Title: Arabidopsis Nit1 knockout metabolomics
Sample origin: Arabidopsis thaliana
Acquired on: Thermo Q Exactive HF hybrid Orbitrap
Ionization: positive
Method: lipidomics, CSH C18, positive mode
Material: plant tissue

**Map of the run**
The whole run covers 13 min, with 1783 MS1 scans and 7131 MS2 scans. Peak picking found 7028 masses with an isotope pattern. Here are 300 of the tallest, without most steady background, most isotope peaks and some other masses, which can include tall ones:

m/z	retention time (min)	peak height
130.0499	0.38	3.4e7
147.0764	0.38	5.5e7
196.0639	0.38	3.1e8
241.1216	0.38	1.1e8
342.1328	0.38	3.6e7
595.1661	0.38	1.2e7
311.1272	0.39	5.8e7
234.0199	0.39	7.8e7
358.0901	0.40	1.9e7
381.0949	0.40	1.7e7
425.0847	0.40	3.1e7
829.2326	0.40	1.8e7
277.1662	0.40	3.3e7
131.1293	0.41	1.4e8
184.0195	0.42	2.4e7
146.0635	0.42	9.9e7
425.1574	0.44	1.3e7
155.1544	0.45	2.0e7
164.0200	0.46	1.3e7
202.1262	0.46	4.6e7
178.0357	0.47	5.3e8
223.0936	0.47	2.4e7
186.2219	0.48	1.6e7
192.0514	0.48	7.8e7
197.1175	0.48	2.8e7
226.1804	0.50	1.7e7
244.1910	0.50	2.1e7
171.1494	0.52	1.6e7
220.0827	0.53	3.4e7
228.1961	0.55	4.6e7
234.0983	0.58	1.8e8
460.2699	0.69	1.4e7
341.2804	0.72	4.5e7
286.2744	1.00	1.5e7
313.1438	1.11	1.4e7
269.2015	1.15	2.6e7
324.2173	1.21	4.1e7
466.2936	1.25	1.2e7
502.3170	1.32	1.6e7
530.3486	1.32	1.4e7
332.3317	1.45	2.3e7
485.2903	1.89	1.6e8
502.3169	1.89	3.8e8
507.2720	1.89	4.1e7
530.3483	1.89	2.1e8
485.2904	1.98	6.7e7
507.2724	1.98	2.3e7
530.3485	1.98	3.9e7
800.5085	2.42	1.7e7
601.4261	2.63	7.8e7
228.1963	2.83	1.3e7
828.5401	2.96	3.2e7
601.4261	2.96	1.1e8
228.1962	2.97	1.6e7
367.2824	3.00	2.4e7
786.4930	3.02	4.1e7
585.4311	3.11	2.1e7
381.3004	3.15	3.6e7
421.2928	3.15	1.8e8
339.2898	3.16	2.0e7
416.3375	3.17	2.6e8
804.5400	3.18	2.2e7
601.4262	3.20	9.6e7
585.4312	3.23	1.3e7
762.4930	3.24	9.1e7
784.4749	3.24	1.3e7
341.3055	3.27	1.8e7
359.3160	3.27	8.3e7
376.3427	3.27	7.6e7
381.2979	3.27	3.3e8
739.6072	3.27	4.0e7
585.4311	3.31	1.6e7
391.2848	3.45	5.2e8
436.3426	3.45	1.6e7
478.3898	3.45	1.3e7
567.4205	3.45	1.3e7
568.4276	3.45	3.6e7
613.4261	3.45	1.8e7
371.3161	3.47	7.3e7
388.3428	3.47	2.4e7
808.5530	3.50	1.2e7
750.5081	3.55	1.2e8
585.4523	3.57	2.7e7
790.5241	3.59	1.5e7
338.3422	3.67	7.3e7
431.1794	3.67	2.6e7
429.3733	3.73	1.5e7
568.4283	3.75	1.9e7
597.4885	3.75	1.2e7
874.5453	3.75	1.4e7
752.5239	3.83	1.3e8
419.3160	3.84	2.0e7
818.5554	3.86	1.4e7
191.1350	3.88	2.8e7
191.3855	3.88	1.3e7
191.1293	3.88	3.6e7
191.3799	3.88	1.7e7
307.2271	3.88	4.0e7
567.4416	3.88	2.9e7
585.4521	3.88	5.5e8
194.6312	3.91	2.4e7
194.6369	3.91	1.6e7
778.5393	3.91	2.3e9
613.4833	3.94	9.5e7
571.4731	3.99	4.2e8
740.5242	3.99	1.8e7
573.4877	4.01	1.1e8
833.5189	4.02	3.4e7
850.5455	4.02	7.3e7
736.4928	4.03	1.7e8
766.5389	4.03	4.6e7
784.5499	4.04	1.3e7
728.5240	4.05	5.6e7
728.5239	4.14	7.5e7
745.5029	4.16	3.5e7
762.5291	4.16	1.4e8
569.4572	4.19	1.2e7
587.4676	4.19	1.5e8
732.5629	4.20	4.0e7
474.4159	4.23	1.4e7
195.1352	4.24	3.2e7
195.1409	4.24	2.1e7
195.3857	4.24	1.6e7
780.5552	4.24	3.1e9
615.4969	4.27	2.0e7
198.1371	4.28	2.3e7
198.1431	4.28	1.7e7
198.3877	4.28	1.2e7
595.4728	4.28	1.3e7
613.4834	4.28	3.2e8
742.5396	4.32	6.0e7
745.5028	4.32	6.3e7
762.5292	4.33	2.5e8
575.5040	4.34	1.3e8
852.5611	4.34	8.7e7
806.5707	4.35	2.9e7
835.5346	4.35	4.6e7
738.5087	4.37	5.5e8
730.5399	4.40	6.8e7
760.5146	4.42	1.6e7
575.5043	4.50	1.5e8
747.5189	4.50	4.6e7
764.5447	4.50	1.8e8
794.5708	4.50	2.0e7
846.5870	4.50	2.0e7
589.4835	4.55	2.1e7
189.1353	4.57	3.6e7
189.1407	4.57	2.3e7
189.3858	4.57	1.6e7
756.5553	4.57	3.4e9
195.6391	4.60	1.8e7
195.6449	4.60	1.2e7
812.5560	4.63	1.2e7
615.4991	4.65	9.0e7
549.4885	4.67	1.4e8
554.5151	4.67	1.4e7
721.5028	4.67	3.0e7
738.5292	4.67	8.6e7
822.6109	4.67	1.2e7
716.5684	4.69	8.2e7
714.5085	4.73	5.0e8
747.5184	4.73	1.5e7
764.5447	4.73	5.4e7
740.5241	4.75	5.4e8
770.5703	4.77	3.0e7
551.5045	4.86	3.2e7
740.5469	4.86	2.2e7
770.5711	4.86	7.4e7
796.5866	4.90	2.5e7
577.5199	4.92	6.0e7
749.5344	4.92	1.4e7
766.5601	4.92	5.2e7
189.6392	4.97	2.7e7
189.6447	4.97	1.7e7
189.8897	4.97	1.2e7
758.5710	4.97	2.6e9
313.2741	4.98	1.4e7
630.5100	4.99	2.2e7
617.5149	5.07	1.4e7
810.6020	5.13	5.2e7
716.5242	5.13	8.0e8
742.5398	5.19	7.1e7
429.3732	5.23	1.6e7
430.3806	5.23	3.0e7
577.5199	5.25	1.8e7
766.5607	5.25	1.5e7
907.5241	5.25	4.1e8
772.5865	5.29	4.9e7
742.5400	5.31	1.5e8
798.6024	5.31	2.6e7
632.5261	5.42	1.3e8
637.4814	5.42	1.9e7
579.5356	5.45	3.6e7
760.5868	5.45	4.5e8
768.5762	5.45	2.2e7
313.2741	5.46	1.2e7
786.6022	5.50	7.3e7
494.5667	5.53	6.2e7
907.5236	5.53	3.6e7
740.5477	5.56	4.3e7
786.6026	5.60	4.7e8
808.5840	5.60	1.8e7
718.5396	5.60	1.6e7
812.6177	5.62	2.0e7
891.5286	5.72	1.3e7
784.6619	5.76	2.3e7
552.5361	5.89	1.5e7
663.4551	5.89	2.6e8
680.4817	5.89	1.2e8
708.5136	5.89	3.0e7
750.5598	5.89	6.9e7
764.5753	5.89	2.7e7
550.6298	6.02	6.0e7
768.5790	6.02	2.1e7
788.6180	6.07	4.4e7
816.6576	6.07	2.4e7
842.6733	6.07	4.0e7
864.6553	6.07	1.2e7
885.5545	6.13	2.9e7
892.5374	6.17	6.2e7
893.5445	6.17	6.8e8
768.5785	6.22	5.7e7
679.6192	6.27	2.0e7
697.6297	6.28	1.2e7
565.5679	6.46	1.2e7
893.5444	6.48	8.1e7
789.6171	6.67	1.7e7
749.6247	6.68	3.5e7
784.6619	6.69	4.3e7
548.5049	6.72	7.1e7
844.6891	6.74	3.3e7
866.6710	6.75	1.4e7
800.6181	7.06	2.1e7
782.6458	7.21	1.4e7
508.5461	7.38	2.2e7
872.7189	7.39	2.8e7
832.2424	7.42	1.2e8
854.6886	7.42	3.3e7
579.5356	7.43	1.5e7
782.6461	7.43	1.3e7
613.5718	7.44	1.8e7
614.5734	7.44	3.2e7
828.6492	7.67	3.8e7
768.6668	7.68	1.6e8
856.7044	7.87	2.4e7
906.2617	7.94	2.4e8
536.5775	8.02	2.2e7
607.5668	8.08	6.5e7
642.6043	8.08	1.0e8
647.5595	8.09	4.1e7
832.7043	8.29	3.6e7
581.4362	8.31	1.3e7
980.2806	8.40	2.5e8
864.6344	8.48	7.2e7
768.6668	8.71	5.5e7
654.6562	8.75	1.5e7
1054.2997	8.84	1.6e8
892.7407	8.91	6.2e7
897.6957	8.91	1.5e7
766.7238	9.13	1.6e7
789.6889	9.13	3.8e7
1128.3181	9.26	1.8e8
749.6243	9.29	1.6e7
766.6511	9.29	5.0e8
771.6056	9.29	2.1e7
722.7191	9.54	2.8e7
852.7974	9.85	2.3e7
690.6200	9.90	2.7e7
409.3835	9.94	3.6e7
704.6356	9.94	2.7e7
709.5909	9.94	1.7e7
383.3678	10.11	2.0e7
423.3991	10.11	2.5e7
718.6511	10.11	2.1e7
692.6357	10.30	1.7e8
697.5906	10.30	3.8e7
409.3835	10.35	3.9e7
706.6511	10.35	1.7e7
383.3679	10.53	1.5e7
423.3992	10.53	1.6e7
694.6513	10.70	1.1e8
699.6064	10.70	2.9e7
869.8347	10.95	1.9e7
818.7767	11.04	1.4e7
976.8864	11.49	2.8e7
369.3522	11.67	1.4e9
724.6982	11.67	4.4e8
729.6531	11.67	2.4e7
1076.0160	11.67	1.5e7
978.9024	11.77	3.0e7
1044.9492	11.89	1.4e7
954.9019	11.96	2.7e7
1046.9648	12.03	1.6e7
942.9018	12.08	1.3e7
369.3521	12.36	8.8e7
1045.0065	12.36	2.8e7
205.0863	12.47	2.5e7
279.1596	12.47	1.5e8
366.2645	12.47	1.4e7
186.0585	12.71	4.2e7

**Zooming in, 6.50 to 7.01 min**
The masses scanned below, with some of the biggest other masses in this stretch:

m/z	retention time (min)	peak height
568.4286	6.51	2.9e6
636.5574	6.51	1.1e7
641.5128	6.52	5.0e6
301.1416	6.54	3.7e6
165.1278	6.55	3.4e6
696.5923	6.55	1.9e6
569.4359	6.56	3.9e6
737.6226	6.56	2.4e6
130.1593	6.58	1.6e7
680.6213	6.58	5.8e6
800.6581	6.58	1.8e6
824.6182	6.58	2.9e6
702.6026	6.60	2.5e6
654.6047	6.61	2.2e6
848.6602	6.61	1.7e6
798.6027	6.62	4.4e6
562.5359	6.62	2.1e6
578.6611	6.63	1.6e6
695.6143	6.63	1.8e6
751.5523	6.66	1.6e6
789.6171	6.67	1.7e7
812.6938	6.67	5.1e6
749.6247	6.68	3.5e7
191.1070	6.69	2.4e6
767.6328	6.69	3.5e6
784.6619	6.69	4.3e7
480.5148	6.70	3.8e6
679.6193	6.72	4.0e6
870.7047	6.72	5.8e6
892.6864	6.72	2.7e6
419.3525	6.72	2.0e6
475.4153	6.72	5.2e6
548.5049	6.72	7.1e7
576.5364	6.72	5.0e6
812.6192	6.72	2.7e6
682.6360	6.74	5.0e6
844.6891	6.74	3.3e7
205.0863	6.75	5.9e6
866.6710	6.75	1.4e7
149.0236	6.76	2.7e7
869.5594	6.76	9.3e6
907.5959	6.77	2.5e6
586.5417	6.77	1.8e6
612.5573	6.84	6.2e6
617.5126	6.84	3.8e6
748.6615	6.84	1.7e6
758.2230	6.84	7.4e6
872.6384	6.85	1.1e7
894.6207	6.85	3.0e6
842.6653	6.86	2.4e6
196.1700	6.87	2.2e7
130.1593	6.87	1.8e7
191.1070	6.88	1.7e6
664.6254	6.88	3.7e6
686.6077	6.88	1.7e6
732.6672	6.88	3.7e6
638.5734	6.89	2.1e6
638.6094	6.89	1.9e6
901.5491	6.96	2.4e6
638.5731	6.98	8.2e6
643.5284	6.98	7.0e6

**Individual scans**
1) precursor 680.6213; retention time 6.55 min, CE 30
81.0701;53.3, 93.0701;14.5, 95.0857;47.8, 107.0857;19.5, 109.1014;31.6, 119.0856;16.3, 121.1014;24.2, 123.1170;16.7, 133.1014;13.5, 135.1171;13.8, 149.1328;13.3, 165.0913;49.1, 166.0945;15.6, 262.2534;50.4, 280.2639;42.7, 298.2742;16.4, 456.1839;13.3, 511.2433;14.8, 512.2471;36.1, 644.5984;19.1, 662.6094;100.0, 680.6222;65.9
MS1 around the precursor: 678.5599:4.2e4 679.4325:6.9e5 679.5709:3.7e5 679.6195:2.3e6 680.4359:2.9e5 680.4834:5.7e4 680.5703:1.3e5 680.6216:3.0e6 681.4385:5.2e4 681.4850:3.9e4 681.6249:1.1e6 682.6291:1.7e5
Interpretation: C42H82NO5+; most likely C42H81NO5 as [M+H]+. No structure assigned. Estimated probability 0.91. Class: Sphingolipids. A better scan would help confirm this.
Peak assignments: m/z 81.0701 C6H9+; m/z 93.0701 C7H9+; m/z 95.0857 C7H11+; m/z 107.0857 C8H11+; m/z 109.1014 C8H13+; m/z 119.0856 C9H11+; m/z 121.1014 C9H13+; m/z 123.1170 C9H15+; m/z 133.1014 C10H13+; m/z 135.1171 C10H15+; m/z 149.1328 C11H17+; m/z 165.0913 C10H13O2+; m/z 262.2534 C18H32N+; m/z 280.2639 C18H34NO+; m/z 298.2742 C18H36NO2+; m/z 644.5984 C42H78NO3+ loss of 2 H2O; m/z 662.6094 C42H80NO4+ loss of H2O; m/z 680.6222 C42H82NO5+ precursor

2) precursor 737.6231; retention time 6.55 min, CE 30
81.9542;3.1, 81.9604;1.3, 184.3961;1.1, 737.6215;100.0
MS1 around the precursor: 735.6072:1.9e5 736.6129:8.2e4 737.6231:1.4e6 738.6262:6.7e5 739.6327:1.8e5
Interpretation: Best ion formula, uncertain: C50H82NaO2+. This ion alone may not settle the call.

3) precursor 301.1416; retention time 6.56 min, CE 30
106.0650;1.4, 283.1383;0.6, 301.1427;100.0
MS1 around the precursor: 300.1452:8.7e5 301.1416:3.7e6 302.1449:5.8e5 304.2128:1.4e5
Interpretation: The ion is C16H22NaO4+. This ion alone may not settle the call.

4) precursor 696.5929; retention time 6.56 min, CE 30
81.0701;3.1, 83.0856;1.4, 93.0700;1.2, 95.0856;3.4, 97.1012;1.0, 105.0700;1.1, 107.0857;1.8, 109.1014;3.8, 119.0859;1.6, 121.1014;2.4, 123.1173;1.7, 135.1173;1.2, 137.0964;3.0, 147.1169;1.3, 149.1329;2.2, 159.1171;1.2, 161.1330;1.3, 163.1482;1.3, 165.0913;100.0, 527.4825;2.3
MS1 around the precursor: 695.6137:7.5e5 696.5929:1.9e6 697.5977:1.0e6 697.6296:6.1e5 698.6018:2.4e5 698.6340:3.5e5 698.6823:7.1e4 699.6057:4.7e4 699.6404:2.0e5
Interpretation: Low-mass fragments fit 165.0913 C10H13O2+. Candidate ion formulas, none certain: C45H78NO4+ 0.86. Top candidate: [M+NH4]+ of C45H74O4.

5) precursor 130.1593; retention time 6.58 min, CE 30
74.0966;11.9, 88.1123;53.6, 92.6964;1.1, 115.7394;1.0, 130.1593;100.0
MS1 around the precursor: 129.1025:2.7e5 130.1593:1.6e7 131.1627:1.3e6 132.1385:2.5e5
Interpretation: The ion is C8H20N+. Estimated probability 1.00. Class: Organonitrogen compounds.
Peak assignments: m/z 74.0966 C4H12N+ loss of C4H8; m/z 88.1123 C5H14N+ loss of C3H6; m/z 130.1593 C8H20N+ precursor

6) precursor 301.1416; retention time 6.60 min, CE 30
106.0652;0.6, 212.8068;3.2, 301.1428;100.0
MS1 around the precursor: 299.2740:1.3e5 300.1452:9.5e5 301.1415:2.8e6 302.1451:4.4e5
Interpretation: The ion is C16H22NaO4+. This ion alone may not settle the call.

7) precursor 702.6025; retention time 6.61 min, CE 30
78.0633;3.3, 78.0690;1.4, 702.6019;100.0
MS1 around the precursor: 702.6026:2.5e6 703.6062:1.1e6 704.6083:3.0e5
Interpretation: Appears at about the same time as scan 1, and the two masses fit one molecule, C42H81NO5, as [M+H]+ there and [M+Na]+ here. That would make the ion C42H81NNaO5+.

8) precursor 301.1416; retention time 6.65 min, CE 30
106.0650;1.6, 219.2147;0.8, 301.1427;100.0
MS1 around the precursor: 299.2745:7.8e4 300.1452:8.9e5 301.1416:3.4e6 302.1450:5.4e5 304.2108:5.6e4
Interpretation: The ion is C16H22NaO4+. This ion alone may not settle the call.

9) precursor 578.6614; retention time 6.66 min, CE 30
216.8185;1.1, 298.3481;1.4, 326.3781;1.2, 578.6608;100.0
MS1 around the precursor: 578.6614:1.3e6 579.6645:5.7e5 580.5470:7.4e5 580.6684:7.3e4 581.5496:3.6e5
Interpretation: Best ion formula, uncertain: C40H84N+. Estimated probability 0.89. Class: Organonitrogen compounds.
Peak assignments: m/z 298.3481 C20H44N+; m/z 326.3781 C22H48N+; m/z 578.6608 C40H84N+ precursor

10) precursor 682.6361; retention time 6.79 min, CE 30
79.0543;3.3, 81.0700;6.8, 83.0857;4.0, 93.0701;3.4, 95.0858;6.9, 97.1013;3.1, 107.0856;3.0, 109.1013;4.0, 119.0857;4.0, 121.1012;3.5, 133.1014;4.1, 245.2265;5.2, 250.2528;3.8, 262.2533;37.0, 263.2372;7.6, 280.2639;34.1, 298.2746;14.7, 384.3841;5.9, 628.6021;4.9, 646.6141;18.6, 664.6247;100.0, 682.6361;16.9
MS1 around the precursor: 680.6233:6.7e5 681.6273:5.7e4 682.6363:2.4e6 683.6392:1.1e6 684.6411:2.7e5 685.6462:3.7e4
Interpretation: The ion is C42H84NO5+. Estimated probability 1.00. Class: Sphingolipids.
Peak assignments: m/z 81.0700 C6H9+; m/z 95.0858 C7H11+; m/z 133.1014 C10H13+; m/z 245.2265 C18H29+; m/z 262.2533 C18H32N+; m/z 263.2372 C18H31O+; m/z 280.2639 C18H34NO+; m/z 298.2746 C18H36NO2+; m/z 384.3841 C24H50NO2+; m/z 628.6021 C42H78NO2+ loss of 3 H2O; m/z 646.6141 C42H80NO3+ loss of 2 H2O; m/z 664.6247 C42H82NO4+ loss of H2O; m/z 682.6361 C42H84NO5+ precursor

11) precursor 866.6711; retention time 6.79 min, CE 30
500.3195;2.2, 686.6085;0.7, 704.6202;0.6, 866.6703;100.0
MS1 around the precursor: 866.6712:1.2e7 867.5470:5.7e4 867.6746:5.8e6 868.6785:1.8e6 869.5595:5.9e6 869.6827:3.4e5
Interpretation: C48H93NNaO10+; most likely C48H93NO10 as [M+Na]+. No structure assigned. Estimated probability 0.97. Class: Sphingolipids.
Peak assignments: m/z 500.3195 C24H47NNaO8+; m/z 686.6085 C42H81NNaO4+ loss of C6H12O6; m/z 704.6202 C44H82NO5+; m/z 866.6703 C48H93NNaO10+ precursor

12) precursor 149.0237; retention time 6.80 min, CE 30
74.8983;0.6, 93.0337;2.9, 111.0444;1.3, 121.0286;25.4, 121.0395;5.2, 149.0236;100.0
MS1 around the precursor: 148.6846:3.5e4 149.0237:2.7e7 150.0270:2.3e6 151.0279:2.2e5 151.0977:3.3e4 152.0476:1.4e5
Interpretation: The ion is C8H5O3+. Estimated probability 1.00.
Peak assignments: m/z 93.0337 C6H5O+ loss of C2O2; m/z 121.0286 C7H5O2+ loss of CO; m/z 149.0236 C8H5O3+ precursor

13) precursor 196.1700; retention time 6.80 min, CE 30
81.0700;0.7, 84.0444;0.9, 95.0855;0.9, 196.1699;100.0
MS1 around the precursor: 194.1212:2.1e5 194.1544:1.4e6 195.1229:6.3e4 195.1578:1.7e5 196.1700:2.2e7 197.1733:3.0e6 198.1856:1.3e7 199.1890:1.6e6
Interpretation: The ion is C12H22NO+. Estimated probability 1.00.
Peak assignments: m/z 81.0700 C6H9+ loss of C6H13NO; m/z 84.0444 C4H6NO+ loss of C8H16; m/z 95.0855 C7H11+ loss of C5H11NO; m/z 196.1699 C12H22NO+ precursor

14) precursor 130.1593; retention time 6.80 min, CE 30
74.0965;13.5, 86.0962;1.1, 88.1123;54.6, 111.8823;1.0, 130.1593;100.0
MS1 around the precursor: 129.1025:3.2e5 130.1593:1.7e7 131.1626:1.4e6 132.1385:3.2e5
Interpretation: The ion is C8H20N+. Estimated probability 1.00. Class: Organonitrogen compounds.
Peak assignments: m/z 74.0965 C4H12N+ loss of C4H8; m/z 88.1123 C5H14N+ loss of C3H6; m/z 130.1593 C8H20N+ precursor

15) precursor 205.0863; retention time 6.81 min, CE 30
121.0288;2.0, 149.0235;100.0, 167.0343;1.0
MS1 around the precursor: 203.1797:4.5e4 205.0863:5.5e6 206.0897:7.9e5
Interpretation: The ion is C12H13O3+. May be an in-source fragment. Estimated probability 0.99.
Peak assignments: m/z 149.0235 C8H5O3+ loss of C4H8

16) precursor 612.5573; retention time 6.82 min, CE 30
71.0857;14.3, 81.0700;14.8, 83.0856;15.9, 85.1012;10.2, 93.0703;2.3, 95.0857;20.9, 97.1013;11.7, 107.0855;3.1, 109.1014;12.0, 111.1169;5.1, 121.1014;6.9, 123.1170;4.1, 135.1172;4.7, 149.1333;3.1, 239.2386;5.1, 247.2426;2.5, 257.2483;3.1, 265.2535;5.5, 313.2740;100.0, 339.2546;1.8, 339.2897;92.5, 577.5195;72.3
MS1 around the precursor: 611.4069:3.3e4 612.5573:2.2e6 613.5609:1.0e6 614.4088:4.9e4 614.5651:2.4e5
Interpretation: [M+NH4]+ of DG 16:0_18:1, C37H70O5 (rule-based lipid annotation). Double-bond positions are not determined.
Peak assignments: m/z 71.0857 C5H11+; m/z 81.0700 C6H9+; m/z 83.0856 C6H11+; m/z 85.1012 C6H13+; m/z 95.0857 C7H11+; m/z 97.1013 C7H13+; m/z 109.1014 C8H13+; m/z 111.1169 C8H15+; m/z 121.1014 C9H13+; m/z 123.1170 C9H15+; m/z 135.1172 C10H15+; m/z 265.2535 C18H33O+; m/z 313.2740 C19H37O3+; m/z 339.2897 C21H39O3+; m/z 577.5195 C37H69O4+ loss of H2O + NH3

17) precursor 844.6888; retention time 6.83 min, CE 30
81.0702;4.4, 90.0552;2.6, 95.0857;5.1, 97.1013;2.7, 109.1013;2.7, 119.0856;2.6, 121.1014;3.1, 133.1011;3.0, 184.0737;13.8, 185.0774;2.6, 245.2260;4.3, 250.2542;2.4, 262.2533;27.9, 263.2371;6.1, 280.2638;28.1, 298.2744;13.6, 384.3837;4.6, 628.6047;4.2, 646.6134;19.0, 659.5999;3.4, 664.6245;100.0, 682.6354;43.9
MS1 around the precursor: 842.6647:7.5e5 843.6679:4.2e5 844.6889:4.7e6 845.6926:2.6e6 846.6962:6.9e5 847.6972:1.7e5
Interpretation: Elutes with scan 11, and together they fit one molecule, C48H93NO10, as [M+Na]+ there and [M+H]+ here. So this ion is probably C48H94NO10+.
Peak assignments: m/z 81.0702 C6H9+; m/z 95.0857 C7H11+; m/z 245.2260 C18H29+; m/z 262.2533 C18H32N+; m/z 263.2371 C18H31O+; m/z 280.2638 C18H34NO+; m/z 298.2744 C18H36NO2+; m/z 384.3837 C24H50NO2+; m/z 646.6134 C42H80NO3+ loss of C6H14O7; m/z 664.6245 C42H82NO4+ loss of C6H12O6; m/z 682.6354 C42H84NO5+ loss of C6H10O5

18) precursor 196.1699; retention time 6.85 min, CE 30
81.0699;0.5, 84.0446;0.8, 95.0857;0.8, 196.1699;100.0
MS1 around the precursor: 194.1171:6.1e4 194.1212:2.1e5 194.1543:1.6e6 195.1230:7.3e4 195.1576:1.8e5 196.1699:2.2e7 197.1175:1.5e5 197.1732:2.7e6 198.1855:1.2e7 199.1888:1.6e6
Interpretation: The ion is C12H22NO+. Estimated probability 1.00.
Peak assignments: m/z 81.0699 C6H9+ loss of C6H13NO; m/z 84.0446 C4H6NO+ loss of C8H16; m/z 95.0857 C7H11+ loss of C5H11NO; m/z 196.1699 C12H22NO+ precursor

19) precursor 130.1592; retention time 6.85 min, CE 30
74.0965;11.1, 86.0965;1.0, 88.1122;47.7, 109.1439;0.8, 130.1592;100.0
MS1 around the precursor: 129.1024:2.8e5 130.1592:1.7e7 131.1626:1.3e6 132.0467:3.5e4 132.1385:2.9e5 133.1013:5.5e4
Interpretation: The ion is C8H20N+. Estimated probability 1.00. Class: Organonitrogen compounds.
Peak assignments: m/z 74.0965 C4H12N+ loss of C4H8; m/z 88.1122 C5H14N+ loss of C3H6; m/z 130.1592 C8H20N+ precursor

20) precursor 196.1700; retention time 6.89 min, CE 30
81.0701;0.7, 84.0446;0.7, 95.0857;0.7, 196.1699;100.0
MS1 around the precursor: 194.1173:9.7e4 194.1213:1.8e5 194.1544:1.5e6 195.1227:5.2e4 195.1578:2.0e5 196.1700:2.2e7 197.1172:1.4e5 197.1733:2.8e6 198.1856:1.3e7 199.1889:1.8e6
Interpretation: The ion is C12H22NO+. Estimated probability 1.00.
Peak assignments: m/z 81.0701 C6H9+ loss of C6H13NO; m/z 84.0446 C4H6NO+ loss of C8H16; m/z 95.0857 C7H11+ loss of C5H11NO; m/z 196.1699 C12H22NO+ precursor

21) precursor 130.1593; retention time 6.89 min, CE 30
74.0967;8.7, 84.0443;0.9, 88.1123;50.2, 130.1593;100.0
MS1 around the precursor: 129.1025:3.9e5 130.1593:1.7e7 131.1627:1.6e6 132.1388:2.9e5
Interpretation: The ion is C8H20N+. Estimated probability 1.00. Class: Organonitrogen compounds.
Peak assignments: m/z 74.0967 C4H12N+ loss of C4H8; m/z 88.1123 C5H14N+ loss of C3H6; m/z 130.1593 C8H20N+ precursor

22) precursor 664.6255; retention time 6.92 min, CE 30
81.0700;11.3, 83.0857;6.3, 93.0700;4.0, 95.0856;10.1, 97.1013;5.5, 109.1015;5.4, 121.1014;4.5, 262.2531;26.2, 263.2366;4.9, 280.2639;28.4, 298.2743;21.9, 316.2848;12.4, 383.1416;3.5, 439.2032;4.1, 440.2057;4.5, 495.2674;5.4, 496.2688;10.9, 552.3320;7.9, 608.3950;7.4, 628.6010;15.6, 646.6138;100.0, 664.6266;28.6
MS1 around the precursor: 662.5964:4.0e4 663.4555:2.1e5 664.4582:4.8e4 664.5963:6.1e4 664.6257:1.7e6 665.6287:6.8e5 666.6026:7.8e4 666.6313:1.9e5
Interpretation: C42H82NO4+; most likely C42H81NO4 as [M+H]+. No structure assigned. Estimated probability 0.98. Class: Sphingolipids.
Peak assignments: m/z 81.0700 C6H9+; m/z 83.0857 C6H11+; m/z 95.0856 C7H11+; m/z 97.1013 C7H13+; m/z 109.1015 C8H13+; m/z 121.1014 C9H13+; m/z 262.2531 C18H32N+; m/z 263.2366 C18H31O+; m/z 280.2639 C18H34NO+; m/z 298.2743 C18H36NO2+; m/z 316.2848 C18H38NO3+; m/z 646.6138 C42H80NO3+ loss of H2O; m/z 664.6266 C42H82NO4+ precursor

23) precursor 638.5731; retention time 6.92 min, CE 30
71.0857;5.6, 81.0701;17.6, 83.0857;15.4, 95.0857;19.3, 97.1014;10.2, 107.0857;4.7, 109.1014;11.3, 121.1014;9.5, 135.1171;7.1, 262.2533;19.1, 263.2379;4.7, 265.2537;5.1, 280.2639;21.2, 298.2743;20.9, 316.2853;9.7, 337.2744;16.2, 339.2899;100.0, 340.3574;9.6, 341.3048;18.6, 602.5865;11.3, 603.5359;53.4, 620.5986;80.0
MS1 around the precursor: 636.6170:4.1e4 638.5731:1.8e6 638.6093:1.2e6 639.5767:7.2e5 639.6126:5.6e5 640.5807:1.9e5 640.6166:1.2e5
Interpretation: The ion is C39H76NO5+. Estimated probability 1.00. Class: Glycerolipids.
Peak assignments: m/z 71.0857 C5H11+; m/z 81.0701 C6H9+; m/z 83.0857 C6H11+; m/z 95.0857 C7H11+; m/z 97.1014 C7H13+; m/z 107.0857 C8H11+; m/z 109.1014 C8H13+; m/z 121.1014 C9H13+; m/z 135.1171 C10H15+; m/z 262.2533 C18H32N+; m/z 263.2379 C18H31O+; m/z 265.2537 C18H33O+; m/z 280.2639 C18H34NO+; m/z 298.2743 C18H36NO2+; m/z 316.2853 C18H38NO3+; m/z 337.2744 C21H37O3+; m/z 339.2899 C21H39O3+; m/z 340.3574 C22H46NO+; m/z 341.3048 C21H41O3+; m/z 603.5359 C39H71O4+ loss of H2O + NH3

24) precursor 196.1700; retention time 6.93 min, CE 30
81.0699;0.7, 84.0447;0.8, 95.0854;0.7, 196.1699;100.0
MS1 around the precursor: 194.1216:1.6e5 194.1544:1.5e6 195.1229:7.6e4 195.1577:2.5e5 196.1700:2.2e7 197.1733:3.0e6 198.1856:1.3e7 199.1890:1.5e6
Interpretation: The ion is C12H22NO+. Estimated probability 1.00.
Peak assignments: m/z 81.0699 C6H9+ loss of C6H13NO; m/z 84.0447 C4H6NO+ loss of C8H16; m/z 95.0854 C7H11+ loss of C5H11NO; m/z 196.1699 C12H22NO+ precursor

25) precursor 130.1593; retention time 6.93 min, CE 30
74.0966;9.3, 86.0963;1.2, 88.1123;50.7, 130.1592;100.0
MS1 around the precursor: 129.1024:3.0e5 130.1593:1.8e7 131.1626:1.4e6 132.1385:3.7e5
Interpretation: The ion is C8H20N+. Estimated probability 1.00. Class: Organonitrogen compounds.
Peak assignments: m/z 74.0966 C4H12N+ loss of C4H8; m/z 88.1123 C5H14N+ loss of C3H6; m/z 130.1592 C8H20N+ precursor

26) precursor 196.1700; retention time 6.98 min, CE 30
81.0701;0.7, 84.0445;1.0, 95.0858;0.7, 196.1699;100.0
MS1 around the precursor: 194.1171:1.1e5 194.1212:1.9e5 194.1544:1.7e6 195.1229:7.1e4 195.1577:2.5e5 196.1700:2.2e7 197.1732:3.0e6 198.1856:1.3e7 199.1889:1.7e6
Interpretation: The ion is C12H22NO+. Estimated probability 1.00.
Peak assignments: m/z 81.0701 C6H9+ loss of C6H13NO; m/z 84.0445 C4H6NO+ loss of C8H16; m/z 95.0858 C7H11+ loss of C5H11NO; m/z 196.1699 C12H22NO+ precursor

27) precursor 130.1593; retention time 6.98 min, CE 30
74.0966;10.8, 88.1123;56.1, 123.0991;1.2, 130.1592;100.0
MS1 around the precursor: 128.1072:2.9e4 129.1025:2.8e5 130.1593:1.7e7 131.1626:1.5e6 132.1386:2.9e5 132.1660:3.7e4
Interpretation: The ion is C8H20N+. Estimated probability 1.00. Class: Organonitrogen compounds.
Peak assignments: m/z 74.0966 C4H12N+ loss of C4H8; m/z 88.1123 C5H14N+ loss of C3H6; m/z 130.1592 C8H20N+ precursor

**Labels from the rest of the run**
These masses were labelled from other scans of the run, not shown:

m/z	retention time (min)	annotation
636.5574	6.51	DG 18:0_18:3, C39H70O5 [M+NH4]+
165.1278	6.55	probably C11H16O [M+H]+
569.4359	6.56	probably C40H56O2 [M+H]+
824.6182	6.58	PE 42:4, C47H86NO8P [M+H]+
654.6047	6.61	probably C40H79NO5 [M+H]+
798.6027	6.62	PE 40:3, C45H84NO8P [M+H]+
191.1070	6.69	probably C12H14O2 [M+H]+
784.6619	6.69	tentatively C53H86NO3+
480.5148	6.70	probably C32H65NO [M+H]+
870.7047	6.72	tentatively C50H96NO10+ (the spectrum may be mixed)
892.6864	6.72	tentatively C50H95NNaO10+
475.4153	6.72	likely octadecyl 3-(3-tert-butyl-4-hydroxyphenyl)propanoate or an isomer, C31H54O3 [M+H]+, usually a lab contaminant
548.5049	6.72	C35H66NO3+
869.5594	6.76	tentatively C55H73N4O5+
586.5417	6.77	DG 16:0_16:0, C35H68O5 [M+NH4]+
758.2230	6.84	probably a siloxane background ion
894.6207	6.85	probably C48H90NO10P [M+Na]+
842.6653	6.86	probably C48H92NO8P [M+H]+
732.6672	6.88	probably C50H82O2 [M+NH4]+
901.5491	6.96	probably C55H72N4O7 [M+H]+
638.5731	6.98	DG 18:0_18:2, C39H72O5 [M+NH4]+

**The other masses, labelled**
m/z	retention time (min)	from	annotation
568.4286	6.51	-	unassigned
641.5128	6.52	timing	probably [M+Na]+ of the molecule that gives 636.5574 (DG 18:0_18:3)
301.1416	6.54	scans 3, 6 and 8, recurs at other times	probably C16H22NaO4+ (perhaps background, or a peak's tail)
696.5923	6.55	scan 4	unassigned
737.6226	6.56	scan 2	tentatively C50H82NaO2+
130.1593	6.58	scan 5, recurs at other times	C8H20N+ (perhaps background, or a peak's tail)
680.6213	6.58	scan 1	probably C42H81NO5 [M+H]+
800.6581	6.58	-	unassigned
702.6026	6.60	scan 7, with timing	probably [M+Na]+ of the molecule that gives 680.6213 (C42H81NO5)
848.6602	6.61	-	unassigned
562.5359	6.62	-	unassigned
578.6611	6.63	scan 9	tentatively C40H84N+
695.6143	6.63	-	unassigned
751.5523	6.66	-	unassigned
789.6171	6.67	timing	probably [M+Na]+ of the molecule that gives 784.6619 (tentatively C53H82O3)
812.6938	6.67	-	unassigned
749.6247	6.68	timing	probably [M+H-H2O]+ of the molecule that gives 784.6619 (tentatively C53H82O3)
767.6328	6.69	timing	probably [M+H]+ of the molecule that gives 784.6619 (tentatively C53H82O3)
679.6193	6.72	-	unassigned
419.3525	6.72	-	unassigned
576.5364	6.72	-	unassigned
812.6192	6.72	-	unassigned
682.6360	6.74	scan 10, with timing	C42H84NO5+, probably an in-source fragment of the molecule that gives 844.6891 (C48H93NO10)
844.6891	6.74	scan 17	probably C48H93NO10 [M+H]+
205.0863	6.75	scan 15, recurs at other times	C12H13O3+ (perhaps background, or a peak's tail)
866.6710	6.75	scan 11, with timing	probably [M+Na]+ of the molecule that gives 844.6891 (C48H93NO10)
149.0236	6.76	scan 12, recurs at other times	C8H5O3+ (perhaps background, or a peak's tail)
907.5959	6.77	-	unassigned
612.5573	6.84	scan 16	DG 16:0_18:1, C37H70O5 [M+NH4]+
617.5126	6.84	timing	probably [M+Na]+ of the molecule that gives 612.5573 (DG 16:0_18:1)
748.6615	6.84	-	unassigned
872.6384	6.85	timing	probably [M+H]+ of the molecule that gives 894.6207 (C48H90NO10P)
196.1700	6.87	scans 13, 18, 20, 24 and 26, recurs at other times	C12H22NO+ (perhaps background, or a peak's tail)
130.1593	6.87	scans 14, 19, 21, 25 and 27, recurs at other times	C8H20N+ (perhaps background, or a peak's tail)
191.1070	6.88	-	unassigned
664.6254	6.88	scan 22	probably C42H81NO4 [M+H]+
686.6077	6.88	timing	probably [M+Na]+ of the molecule that gives 664.6254 (C42H81NO4)
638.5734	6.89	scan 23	C39H76NO5+
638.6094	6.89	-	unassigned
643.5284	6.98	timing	probably [M+Na]+ of the molecule that gives 638.5731 (DG 18:0_18:2)

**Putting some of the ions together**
- At 6.51 min, 2 masses probably come from one molecule, DG 18:0_18:3 (C39H70O5): 636.5574 [M+NH4]+ and 641.5128 [M+Na]+.
- At 6.58 min, 2 masses probably come from one molecule, C42H81NO5: 680.6213 [M+H]+ and 702.6026 [M+Na]+.
- At 6.69 min, 4 masses probably come from one molecule, C53H82O3: 784.6619 [M+NH4]+, 767.6328 [M+H]+, 789.6171 [M+Na]+ and 749.6247 [M+H-H2O]+.
- At 6.74 min, 3 masses probably come from one molecule, C48H93NO10: 844.6891 [M+H]+, 866.6710 [M+Na]+ and 682.6360 fragment.
- At 6.84 min, 2 masses probably come from one molecule, DG 16:0_18:1 (C37H70O5): 612.5573 [M+NH4]+ and 617.5126 [M+Na]+.
- At 6.85 min, 2 masses probably come from one molecule, C48H90NO10P: 894.6207 [M+Na]+ and 872.6384 [M+H]+.
- At 6.88 min, 2 masses probably come from one molecule, C42H81NO4: 664.6254 [M+H]+ and 686.6077 [M+Na]+.
- At 6.98 min, 2 masses probably come from one molecule, DG 18:0_18:2 (C39H72O5): 638.5731 [M+NH4]+ and 643.5284 [M+Na]+.